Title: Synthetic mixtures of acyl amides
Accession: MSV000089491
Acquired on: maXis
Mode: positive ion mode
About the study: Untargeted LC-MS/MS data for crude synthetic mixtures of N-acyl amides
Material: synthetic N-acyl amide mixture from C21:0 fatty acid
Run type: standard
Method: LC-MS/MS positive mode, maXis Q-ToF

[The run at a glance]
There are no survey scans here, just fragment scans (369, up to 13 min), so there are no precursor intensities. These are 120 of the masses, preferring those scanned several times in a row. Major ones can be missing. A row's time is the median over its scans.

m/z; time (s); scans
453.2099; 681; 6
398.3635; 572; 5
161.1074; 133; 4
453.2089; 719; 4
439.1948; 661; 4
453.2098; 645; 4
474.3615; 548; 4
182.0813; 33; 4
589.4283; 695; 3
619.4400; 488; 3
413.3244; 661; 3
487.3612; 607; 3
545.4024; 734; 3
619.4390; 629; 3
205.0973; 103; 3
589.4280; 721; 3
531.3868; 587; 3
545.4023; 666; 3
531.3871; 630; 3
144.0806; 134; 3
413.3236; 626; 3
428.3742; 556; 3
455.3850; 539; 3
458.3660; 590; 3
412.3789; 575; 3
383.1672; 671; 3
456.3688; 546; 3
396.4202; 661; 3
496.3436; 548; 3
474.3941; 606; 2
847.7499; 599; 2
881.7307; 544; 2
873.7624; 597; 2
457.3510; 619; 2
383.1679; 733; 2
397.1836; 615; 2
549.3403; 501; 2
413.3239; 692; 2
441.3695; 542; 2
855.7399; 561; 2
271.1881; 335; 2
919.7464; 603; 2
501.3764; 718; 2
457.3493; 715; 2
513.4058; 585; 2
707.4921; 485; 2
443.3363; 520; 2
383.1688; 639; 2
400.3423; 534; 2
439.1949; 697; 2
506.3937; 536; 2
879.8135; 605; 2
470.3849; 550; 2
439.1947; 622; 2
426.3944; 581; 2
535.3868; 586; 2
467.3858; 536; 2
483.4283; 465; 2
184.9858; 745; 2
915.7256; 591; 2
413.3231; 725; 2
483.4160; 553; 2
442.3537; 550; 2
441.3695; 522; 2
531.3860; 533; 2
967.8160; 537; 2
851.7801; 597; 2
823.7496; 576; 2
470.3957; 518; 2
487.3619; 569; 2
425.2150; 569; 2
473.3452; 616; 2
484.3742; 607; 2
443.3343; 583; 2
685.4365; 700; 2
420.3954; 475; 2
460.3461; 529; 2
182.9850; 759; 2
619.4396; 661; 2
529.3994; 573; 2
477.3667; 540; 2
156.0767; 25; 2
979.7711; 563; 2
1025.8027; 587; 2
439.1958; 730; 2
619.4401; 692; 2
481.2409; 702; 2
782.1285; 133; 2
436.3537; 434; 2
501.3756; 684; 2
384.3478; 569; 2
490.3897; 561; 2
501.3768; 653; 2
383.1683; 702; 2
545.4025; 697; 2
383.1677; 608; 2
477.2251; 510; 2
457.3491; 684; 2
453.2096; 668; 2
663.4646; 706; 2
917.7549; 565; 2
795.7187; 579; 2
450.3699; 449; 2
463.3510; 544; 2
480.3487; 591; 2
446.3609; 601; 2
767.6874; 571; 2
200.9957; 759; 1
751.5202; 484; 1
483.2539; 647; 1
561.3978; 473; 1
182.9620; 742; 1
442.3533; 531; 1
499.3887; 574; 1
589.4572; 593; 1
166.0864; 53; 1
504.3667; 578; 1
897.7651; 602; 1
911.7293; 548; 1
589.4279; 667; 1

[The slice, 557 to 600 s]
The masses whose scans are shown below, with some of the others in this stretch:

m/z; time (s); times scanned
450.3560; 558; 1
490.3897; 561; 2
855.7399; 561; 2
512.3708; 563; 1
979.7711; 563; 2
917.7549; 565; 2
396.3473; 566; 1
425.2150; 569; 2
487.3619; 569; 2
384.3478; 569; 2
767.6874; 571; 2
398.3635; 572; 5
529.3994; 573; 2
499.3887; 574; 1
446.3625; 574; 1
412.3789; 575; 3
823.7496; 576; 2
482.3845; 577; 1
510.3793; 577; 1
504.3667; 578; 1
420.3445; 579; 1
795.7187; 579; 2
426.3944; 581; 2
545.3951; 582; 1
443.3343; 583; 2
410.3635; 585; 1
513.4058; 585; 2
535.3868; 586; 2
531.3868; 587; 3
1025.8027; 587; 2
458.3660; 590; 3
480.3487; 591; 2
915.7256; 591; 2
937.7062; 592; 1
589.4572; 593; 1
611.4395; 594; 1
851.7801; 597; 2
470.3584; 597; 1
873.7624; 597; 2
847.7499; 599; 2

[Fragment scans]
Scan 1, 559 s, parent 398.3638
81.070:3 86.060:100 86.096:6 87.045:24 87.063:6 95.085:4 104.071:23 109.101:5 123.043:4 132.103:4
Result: Ion C24H48NO3+, likely [M+H]+ of C24H47NO3; structure open.
Candidates for C24H47NO3 [M+H]+, with the chance of each:
- GABA-C20:0, CCCCCCCCCCCCCCCCCCCC(=O)NCCCC(=O)O (in silico): 10%
- other: 90%
Peak formulas, by exact mass:
- 86.060: C4H8NO+
- 86.096: C5H12N+
- 87.045: C4H7O2+
- 104.071: C4H10NO2+
- 109.101: C8H13+

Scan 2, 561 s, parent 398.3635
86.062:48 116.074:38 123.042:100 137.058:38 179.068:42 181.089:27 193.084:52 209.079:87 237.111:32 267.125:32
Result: Composition C24H48NO3+; not identified further. A better scan would help confirm this. Some main peaks are unassigned, so the spectrum may be mixed.

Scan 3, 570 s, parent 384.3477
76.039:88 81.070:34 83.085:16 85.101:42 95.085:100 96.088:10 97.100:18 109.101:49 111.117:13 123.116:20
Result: Level 2: C23H45NO3 | [M+H]+ | CCCCCCCCCCCCCCCCCCCCC(=O)NCC(=O)O The spectrum does not place double bonds or branches.
Peak formulas, by exact mass:
- 76.039: C2H6NO2+
- 81.070: C6H9+
- 83.085: C6H11+
- 85.101: C6H13+
- 95.085: C7H11+
- 97.100: C7H13+
- 109.101: C8H13+
- 111.117: C8H15+
- 123.116: C9H15+

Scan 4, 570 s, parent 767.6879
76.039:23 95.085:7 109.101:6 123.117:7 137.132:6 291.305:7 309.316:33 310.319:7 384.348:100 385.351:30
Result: Elutes with scan 3, and together they fit one molecule, C23H45NO3, as [M+H]+ there and [2M+H]+ here. The ion is then C46H91N2O6+.
Peak formulas, by exact mass:
- 76.039: C2H6NO2+
- 95.085: C7H11+
- 109.101: C8H13+
- 123.117: C9H15+
- 137.132: C10H17+
- 291.305: C21H39+
- 384.348: C23H46NO3+

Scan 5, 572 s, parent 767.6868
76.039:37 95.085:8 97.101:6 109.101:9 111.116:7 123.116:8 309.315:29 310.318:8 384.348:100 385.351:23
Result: Elutes with scan 3, and together they fit one molecule, C23H45NO3, as [M+H]+ there and [2M+H]+ here. The ion is then C46H91N2O6+.
Peak formulas, by exact mass:
- 76.039: C2H6NO2+
- 95.085: C7H11+
- 97.101: C7H13+
- 109.101: C8H13+
- 111.116: C8H15+
- 123.116: C9H15+
- 309.315: C21H41O+
- 384.348: C23H46NO3+

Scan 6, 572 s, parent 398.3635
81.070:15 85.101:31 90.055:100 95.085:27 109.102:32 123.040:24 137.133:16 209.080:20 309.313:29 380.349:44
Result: Ion C24H48NO3+, likely [M+H]+ of C24H47NO3; structure open.
Peak formulas, by exact mass:
- 81.070: C6H9+
- 85.101: C6H13+
- 90.055: C3H8NO2+
- 95.085: C7H11+
- 109.102: C8H13+
- 137.133: C10H17+

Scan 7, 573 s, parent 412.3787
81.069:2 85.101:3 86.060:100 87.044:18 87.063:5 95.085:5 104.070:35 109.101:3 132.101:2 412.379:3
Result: Composition C25H50NO3+; not identified further. Class: Fatty Acyls.
Peak formulas, by exact mass:
- 86.060: C4H8NO+
- 87.044: C4H7O2+
- 95.085: C7H11+
- 104.070: C4H10NO2+
- 412.379: C25H50NO3+ precursor

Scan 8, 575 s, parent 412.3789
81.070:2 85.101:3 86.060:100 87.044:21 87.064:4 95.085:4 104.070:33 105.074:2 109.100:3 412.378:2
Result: Composition C25H50NO3+; not identified further.
Peak formulas, by exact mass:
- 86.060: C4H8NO+
- 87.044: C4H7O2+
- 104.070: C4H10NO2+
- 412.378: C25H50NO3+ precursor

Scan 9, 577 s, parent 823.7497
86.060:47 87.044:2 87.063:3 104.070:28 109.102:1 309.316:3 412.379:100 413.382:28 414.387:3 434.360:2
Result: Tentative composition C50H99N2O6+. Another ion of the same compound would help confirm this.
Peak formulas, by exact mass:
- 86.060: C4H8NO+
- 104.070: C4H10NO2+
- 412.379: C25H50NO3+

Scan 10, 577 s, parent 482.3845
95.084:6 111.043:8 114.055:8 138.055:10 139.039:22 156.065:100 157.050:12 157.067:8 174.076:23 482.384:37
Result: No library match. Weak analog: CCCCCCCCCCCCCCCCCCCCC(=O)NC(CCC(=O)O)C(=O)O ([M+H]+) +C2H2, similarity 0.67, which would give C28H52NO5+. Candidate ion formulas, none certain: C28H52NO5+, score 0.88. If C28H52NO5+: peaks explained: 174.076 C7H12NO4+, 157.050 C7H9O4+, 156.065 C7H10NO3+, 139.039 C7H7O3+, 138.055 C7H8NO2+, 114.055 C5H8NO2+, 111.043 C6H7O2+, 95.084 C7H11+.

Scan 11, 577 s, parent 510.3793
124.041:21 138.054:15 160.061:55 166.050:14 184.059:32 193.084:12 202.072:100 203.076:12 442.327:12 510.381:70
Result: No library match. Formula: undetermined. Small ions: 160.061 C6H10NO4+.

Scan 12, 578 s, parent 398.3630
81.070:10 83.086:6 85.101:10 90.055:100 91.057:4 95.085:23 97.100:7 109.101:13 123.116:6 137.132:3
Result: Composition C24H48NO3+; not identified further.
Peak formulas, by exact mass:
- 81.070: C6H9+
- 83.086: C6H11+
- 85.101: C6H13+
- 90.055: C3H8NO2+
- 95.085: C7H11+
- 97.100: C7H13+
- 109.101: C8H13+
- 123.116: C9H15+

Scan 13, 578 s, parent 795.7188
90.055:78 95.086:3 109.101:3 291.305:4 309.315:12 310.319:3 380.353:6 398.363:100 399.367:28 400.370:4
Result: Tentative composition C48H95N2O6+.
Peak formulas, by exact mass:
- 90.055: C3H8NO2+
- 309.315: C21H41O+
- 380.353: C24H46NO2+
- 398.363: C24H48NO3+

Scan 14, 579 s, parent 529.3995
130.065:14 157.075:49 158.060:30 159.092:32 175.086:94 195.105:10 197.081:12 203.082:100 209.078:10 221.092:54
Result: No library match. Formula: undetermined. Small ions: 159.092 C10H11N2+, 157.075 C10H9N2+, 130.065 C9H8N+. Possible markers: 159.092 (tryptophan immonium).

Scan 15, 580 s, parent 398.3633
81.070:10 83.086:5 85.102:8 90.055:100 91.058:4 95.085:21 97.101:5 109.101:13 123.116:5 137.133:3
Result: Composition C24H48NO3+; not identified further.
Peak formulas, by exact mass:
- 81.070: C6H9+
- 83.086: C6H11+
- 85.102: C6H13+
- 90.055: C3H8NO2+
- 95.085: C7H11+
- 97.101: C7H13+
- 109.101: C8H13+
- 123.116: C9H15+

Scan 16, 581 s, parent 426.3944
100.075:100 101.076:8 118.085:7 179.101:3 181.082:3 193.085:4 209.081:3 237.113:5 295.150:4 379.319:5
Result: Ion C26H52NO3+, likely [M+H]+ of C26H51NO3; structure open.
Peak formulas, by exact mass:
- 100.075: C5H10NO+
- 118.085: C5H12NO2+

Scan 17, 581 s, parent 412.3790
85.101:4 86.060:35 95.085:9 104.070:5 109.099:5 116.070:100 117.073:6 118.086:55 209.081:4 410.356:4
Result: Ion C25H50NO3+, likely [M+H]+ of C25H49NO3; structure open.
Candidates for C25H49NO3 [M+H]+, with the chance of each:
- Val-C20:0, CCCCCCCCCCCCCCCCCCCC(=O)NC(C(=O)O)C(C)C (in silico): 11%
- other: 89%
Peak formulas, by exact mass:
- 85.101: C6H13+
- 86.060: C4H8NO+
- 95.085: C7H11+
- 104.070: C4H10NO2+
- 116.070: C5H10NO2+
- 118.086: C5H12NO2+

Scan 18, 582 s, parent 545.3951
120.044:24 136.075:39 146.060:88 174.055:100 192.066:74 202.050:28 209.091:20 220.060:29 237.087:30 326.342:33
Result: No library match. Formula: undetermined. Small ions: 136.075 C8H10NO+. Possible markers: 136.075 (tyrosine immonium).

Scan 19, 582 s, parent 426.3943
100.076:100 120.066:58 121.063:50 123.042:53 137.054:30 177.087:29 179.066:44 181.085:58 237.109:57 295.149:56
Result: Tentative composition C26H52NO3+.

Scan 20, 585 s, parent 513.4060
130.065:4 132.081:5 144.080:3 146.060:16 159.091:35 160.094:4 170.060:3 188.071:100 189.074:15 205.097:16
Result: [M+H]+ of C32H52N2O3; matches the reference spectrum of CCCCCCCCCCCCCCCCCCCCC(=O)NC(Cc1c[nH]c2ccccc12)C(=O)O. The spectrum does not place double bonds or branches.
Peak formulas, by exact mass:
- 130.065: C9H8N+
- 132.081: C9H10N+
- 144.080: C10H10N+
- 146.060: C9H8NO+
- 159.091: C10H11N2+
- 170.060: C11H8NO+
- 188.071: C11H10NO2+
- 205.097: C11H13N2O2+

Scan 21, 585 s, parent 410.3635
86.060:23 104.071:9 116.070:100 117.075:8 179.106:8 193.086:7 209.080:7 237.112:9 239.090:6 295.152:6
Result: Ion C25H48NO3+, likely [M+H]+ of C25H47NO3; structure open.
Peak formulas, by exact mass:
- 86.060: C4H8NO+
- 104.071: C4H10NO2+
- 116.070: C5H10NO2+
- 179.106: C11H15O2+

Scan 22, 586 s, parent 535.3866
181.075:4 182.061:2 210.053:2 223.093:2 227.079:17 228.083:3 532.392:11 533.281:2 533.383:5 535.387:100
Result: Appears at about the same time as scan 20, and the two masses fit one molecule, C32H52N2O3, as [M+H]+ there and [M+Na]+ here. The ion is then C32H52N2NaO3+.

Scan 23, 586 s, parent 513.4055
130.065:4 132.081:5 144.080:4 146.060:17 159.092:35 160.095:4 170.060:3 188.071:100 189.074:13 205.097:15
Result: C32H52N2O3, [M+H]+, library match (level 2). SMILES CCCCCCCCCCCCCCCCCCCCC(=O)NC(Cc1c[nH]c2ccccc12)C(=O)O Chain isomers are possible.
Peak formulas, by exact mass:
- 130.065: C9H8N+
- 132.081: C9H10N+
- 144.080: C10H10N+
- 146.060: C9H8NO+
- 159.092: C10H11N2+
- 170.060: C11H8NO+
- 188.071: C11H10NO2+
- 205.097: C11H13N2O2+

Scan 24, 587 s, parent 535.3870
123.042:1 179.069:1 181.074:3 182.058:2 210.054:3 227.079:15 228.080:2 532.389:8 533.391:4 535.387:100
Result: Elutes with scan 20, and together they fit one molecule, C32H52N2O3, as [M+H]+ there and [M+Na]+ here. So this ion is probably C32H52N2NaO3+.
Peak formulas, by exact mass:
- 181.074: C10H10N2Na+
- 182.058: C10H9NNaO+
- 227.079: C11H12N2NaO2+
- 535.387: C32H52N2NaO3+ precursor

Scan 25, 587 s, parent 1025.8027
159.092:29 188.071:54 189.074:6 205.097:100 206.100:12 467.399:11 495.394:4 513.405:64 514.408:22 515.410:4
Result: Elutes with scan 20, and together they fit one molecule, C32H52N2O3, as [M+H]+ there and [2M+H]+ here. So this ion is probably C64H105N4O6+.
Peak formulas, by exact mass:
- 159.092: C10H11N2+
- 188.071: C11H10NO2+
- 205.097: C11H13N2O2+
- 467.399: C31H51N2O+
- 495.394: C32H51N2O2+
- 513.405: C32H53N2O3+

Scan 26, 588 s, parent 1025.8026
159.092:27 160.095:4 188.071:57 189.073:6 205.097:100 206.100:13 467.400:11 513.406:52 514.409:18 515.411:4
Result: Appears at about the same time as scan 20, and together they fit one molecule, C32H52N2O3, as [M+H]+ there and [2M+H]+ here. That would make the ion C64H105N4O6+.
Peak formulas, by exact mass:
- 159.092: C10H11N2+
- 188.071: C11H10NO2+
- 205.097: C11H13N2O2+
- 467.400: C31H51N2O+
- 513.406: C32H53N2O3+

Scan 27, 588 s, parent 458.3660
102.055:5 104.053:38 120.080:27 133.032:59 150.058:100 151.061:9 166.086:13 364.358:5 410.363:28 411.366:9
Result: C26H51NO3S, [M+H]+, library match (level 2). SMILES CCCCCCCCCCCCCCCCCCCCC(=O)NC(CCSC)C(=O)O Branching and double-bond position are not determined by this spectrum.
Peak formulas, by exact mass:
- 102.055: C4H8NO2+
- 104.053: C4H10NS+
- 133.032: C5H9O2S+
- 150.058: C5H12NO2S+
- 364.358: C24H46NO+ (C2H6O2S lost)
- 410.363: C25H48NO3+ (CH4S lost)

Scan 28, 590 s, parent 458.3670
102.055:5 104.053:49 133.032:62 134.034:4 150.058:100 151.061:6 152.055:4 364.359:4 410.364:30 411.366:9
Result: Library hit: CCCCCCCCCCCCCCCCCCCCC(=O)NC(CCSC)C(=O)O; C26H51NO3S; [M+H]+. The spectrum does not place double bonds or branches.
Peak formulas, by exact mass:
- 102.055: C4H8NO2+
- 104.053: C4H10NS+
- 133.032: C5H9O2S+
- 150.058: C5H12NO2S+

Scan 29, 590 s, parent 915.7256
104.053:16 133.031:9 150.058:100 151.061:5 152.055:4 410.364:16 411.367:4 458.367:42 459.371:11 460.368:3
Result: Appears at about the same time as scan 27, and the two masses fit one molecule, C26H51NO3S, as [M+H]+ there and [2M+H]+ here. That would make the ion C52H103N2O6S2+.
Peak formulas, by exact mass:
- 104.053: C4H10NS+
- 133.031: C5H9O2S+
- 150.058: C5H12NO2S+
- 152.055: C4H10NO5+
- 410.364: C25H48NO3+
- 458.367: C26H52NO3S+

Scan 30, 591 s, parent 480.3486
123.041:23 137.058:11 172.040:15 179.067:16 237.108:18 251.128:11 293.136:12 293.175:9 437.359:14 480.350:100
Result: Appears at about the same time as scan 27, and the two masses fit one molecule, C26H51NO3S, as [M+H]+ there and [M+Na]+ here. The ion is then C26H51NNaO3S+.

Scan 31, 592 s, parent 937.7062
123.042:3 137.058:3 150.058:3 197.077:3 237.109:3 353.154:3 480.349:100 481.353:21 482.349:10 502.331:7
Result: Elutes with scan 27, and the two masses fit one molecule, C26H51NO3S, as [M+H]+ there and [2M+Na]+ here. The ion is then C52H102N2NaO6S2+.

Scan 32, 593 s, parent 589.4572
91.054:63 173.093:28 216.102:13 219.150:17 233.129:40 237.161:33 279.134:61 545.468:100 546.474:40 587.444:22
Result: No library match. Formula: undetermined. Small ions: 91.054 C7H7+. Possible markers: 91.054 (benzyl or tropylium).

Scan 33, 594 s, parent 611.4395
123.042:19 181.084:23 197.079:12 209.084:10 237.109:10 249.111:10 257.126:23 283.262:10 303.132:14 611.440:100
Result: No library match. Formula: undetermined.

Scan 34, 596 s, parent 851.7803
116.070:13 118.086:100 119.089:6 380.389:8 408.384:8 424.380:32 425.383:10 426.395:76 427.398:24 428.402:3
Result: Tentative composition C52H103N2O6+. A better scan would help confirm this.
Peak formulas, by exact mass:
- 116.070: C5H10NO2+
- 118.086: C5H12NO2+
- 380.389: C25H50NO+
- 408.384: C26H50NO2+
- 424.380: C26H50NO3+
- 426.395: C26H52NO3+

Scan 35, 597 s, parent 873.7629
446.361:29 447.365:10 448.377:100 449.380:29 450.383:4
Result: Tentative composition C52H102N2NaO6+. Another ion of the same compound would help confirm this.

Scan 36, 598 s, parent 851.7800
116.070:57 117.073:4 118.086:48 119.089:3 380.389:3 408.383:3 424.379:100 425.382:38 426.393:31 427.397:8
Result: Tentative composition C52H103N2O6+. A better scan would help confirm this.
Candidates for C26H51NO3 [2M+H]+, with the chance of each:
- 4-(docosanoylamino)butanoic acid, CCCCCCCCCCCCCCCCCCCCCC(=O)NCCCC(=O)O (in silico): 12%
- other: 88%
Peak formulas, by exact mass:
- 116.070: C5H10NO2+
- 118.086: C5H12NO2+
- 424.379: C26H50NO3+
- 426.393: C26H52NO3+

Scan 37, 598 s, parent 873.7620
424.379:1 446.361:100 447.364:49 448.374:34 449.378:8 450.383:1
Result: Tentative composition C52H102N2NaO6+. Another ion of the same compound would help confirm this.
Peak formulas, by exact mass:
- 448.374: C26H51NNaO3+

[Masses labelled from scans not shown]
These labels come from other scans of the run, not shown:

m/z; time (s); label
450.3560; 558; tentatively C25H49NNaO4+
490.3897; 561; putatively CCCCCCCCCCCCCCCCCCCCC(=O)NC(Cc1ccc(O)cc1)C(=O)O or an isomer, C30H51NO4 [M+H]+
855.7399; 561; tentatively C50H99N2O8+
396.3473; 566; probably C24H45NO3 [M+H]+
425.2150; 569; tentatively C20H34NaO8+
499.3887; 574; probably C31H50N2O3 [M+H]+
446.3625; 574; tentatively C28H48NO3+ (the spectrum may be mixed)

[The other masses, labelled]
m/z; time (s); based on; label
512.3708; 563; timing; probably [M+Na]+ of the molecule that gives 490.3897 (C30H51NO4)
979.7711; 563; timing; probably [2M+H]+ of the molecule that gives 490.3897 (C30H51NO4)
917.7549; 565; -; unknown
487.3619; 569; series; probably a PEG-type polymer or detergent, in a series 44.026 Da apart in neutral mass
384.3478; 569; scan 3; putatively CCCCCCCCCCCCCCCCCCCCC(=O)NCC(=O)O or an isomer, C23H45NO3 [M+H]+
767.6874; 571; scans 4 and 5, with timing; probably [2M+H]+ of the molecule that gives 384.3478 (putatively CCCCCCCCCCCCCCCCCCCCC(=O)NCC(=O)O or an isomer)
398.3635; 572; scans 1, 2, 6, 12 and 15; probably C24H47NO3 [M+H]+
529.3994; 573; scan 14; unknown
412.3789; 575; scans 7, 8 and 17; probably C25H49NO3 [M+H]+
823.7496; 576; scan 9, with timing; probably [2M+H]+ of the molecule that gives 412.3789 (C25H49NO3)
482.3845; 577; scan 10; unknown
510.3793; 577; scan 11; unknown
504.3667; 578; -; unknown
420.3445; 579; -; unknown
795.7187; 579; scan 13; tentatively C48H95N2O6+
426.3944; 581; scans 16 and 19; probably C26H51NO3 [M+H]+
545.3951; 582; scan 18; unknown
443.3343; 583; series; probably a PEG-type polymer or detergent, in a series 44.026 Da apart in neutral mass
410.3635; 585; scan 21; probably C25H47NO3 [M+H]+
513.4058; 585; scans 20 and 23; putatively CCCCCCCCCCCCCCCCCCCCC(=O)NC(Cc1c[nH]c2ccccc12)C(=O)O or an isomer, C32H52N2O3 [M+H]+
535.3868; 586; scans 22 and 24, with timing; probably [M+Na]+ of the molecule that gives 513.4058 (C32H52N2O3)
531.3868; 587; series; probably a PEG-type polymer or detergent, in a series 44.026 Da apart in neutral mass
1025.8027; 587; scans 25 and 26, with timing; probably [2M+H]+ of the molecule that gives 513.4058 (C32H52N2O3)
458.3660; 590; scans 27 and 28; putatively CCCCCCCCCCCCCCCCCCCCC(=O)NC(CCSC)C(=O)O or an isomer, C26H51NO3S [M+H]+
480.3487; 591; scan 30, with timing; probably [M+Na]+ of the molecule that gives 458.3660 (putatively CCCCCCCCCCCCCCCCCCCCC(=O)NC(CCSC)C(=O)O or an isomer)
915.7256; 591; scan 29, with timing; probably [2M+H]+ of the molecule that gives 458.3660 (putatively CCCCCCCCCCCCCCCCCCCCC(=O)NC(CCSC)C(=O)O or an isomer)
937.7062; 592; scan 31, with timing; probably [2M+Na]+ of the molecule that gives 458.3660 (putatively CCCCCCCCCCCCCCCCCCCCC(=O)NC(CCSC)C(=O)O or an isomer)
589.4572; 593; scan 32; unknown
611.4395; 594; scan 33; unknown
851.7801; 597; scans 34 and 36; tentatively C52H103N2O6+
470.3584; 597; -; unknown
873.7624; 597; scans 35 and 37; tentatively C52H102N2NaO6+
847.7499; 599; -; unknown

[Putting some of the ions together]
- At 561 s, 3 masses probably come from one molecule, putatively CCCCCCCCCCCCCCCCCCCCC(=O)NC(Cc1ccc(O)cc1)C(=O)O or an isomer (C30H51NO4): 490.3897 [M+H]+, 512.3708 [M+Na]+ and 979.7711 [2M+H]+.
- At 569 s, 2 masses probably come from one molecule, putatively CCCCCCCCCCCCCCCCCCCCC(=O)NCC(=O)O or an isomer (C23H45NO3): 384.3478 [M+H]+ and 767.6874 [2M+H]+.
- At 575 s, 2 masses probably come from one molecule, C25H49NO3: 412.3789 [M+H]+ and 823.7496 [2M+H]+.
- At 585 s, 3 masses probably come from one molecule, putatively CCCCCCCCCCCCCCCCCCCCC(=O)NC(Cc1c[nH]c2ccccc12)C(=O)O or an isomer (C32H52N2O3): 513.4058 [M+H]+, 535.3868 [M+Na]+ and 1025.8027 [2M+H]+.
- At 590 s, 4 masses probably come from one molecule, putatively CCCCCCCCCCCCCCCCCCCCC(=O)NC(CCSC)C(=O)O or an isomer (C26H51NO3S): 458.3660 [M+H]+, 480.3487 [M+Na]+, 915.7256 [2M+H]+ and 937.7062 [2M+Na]+.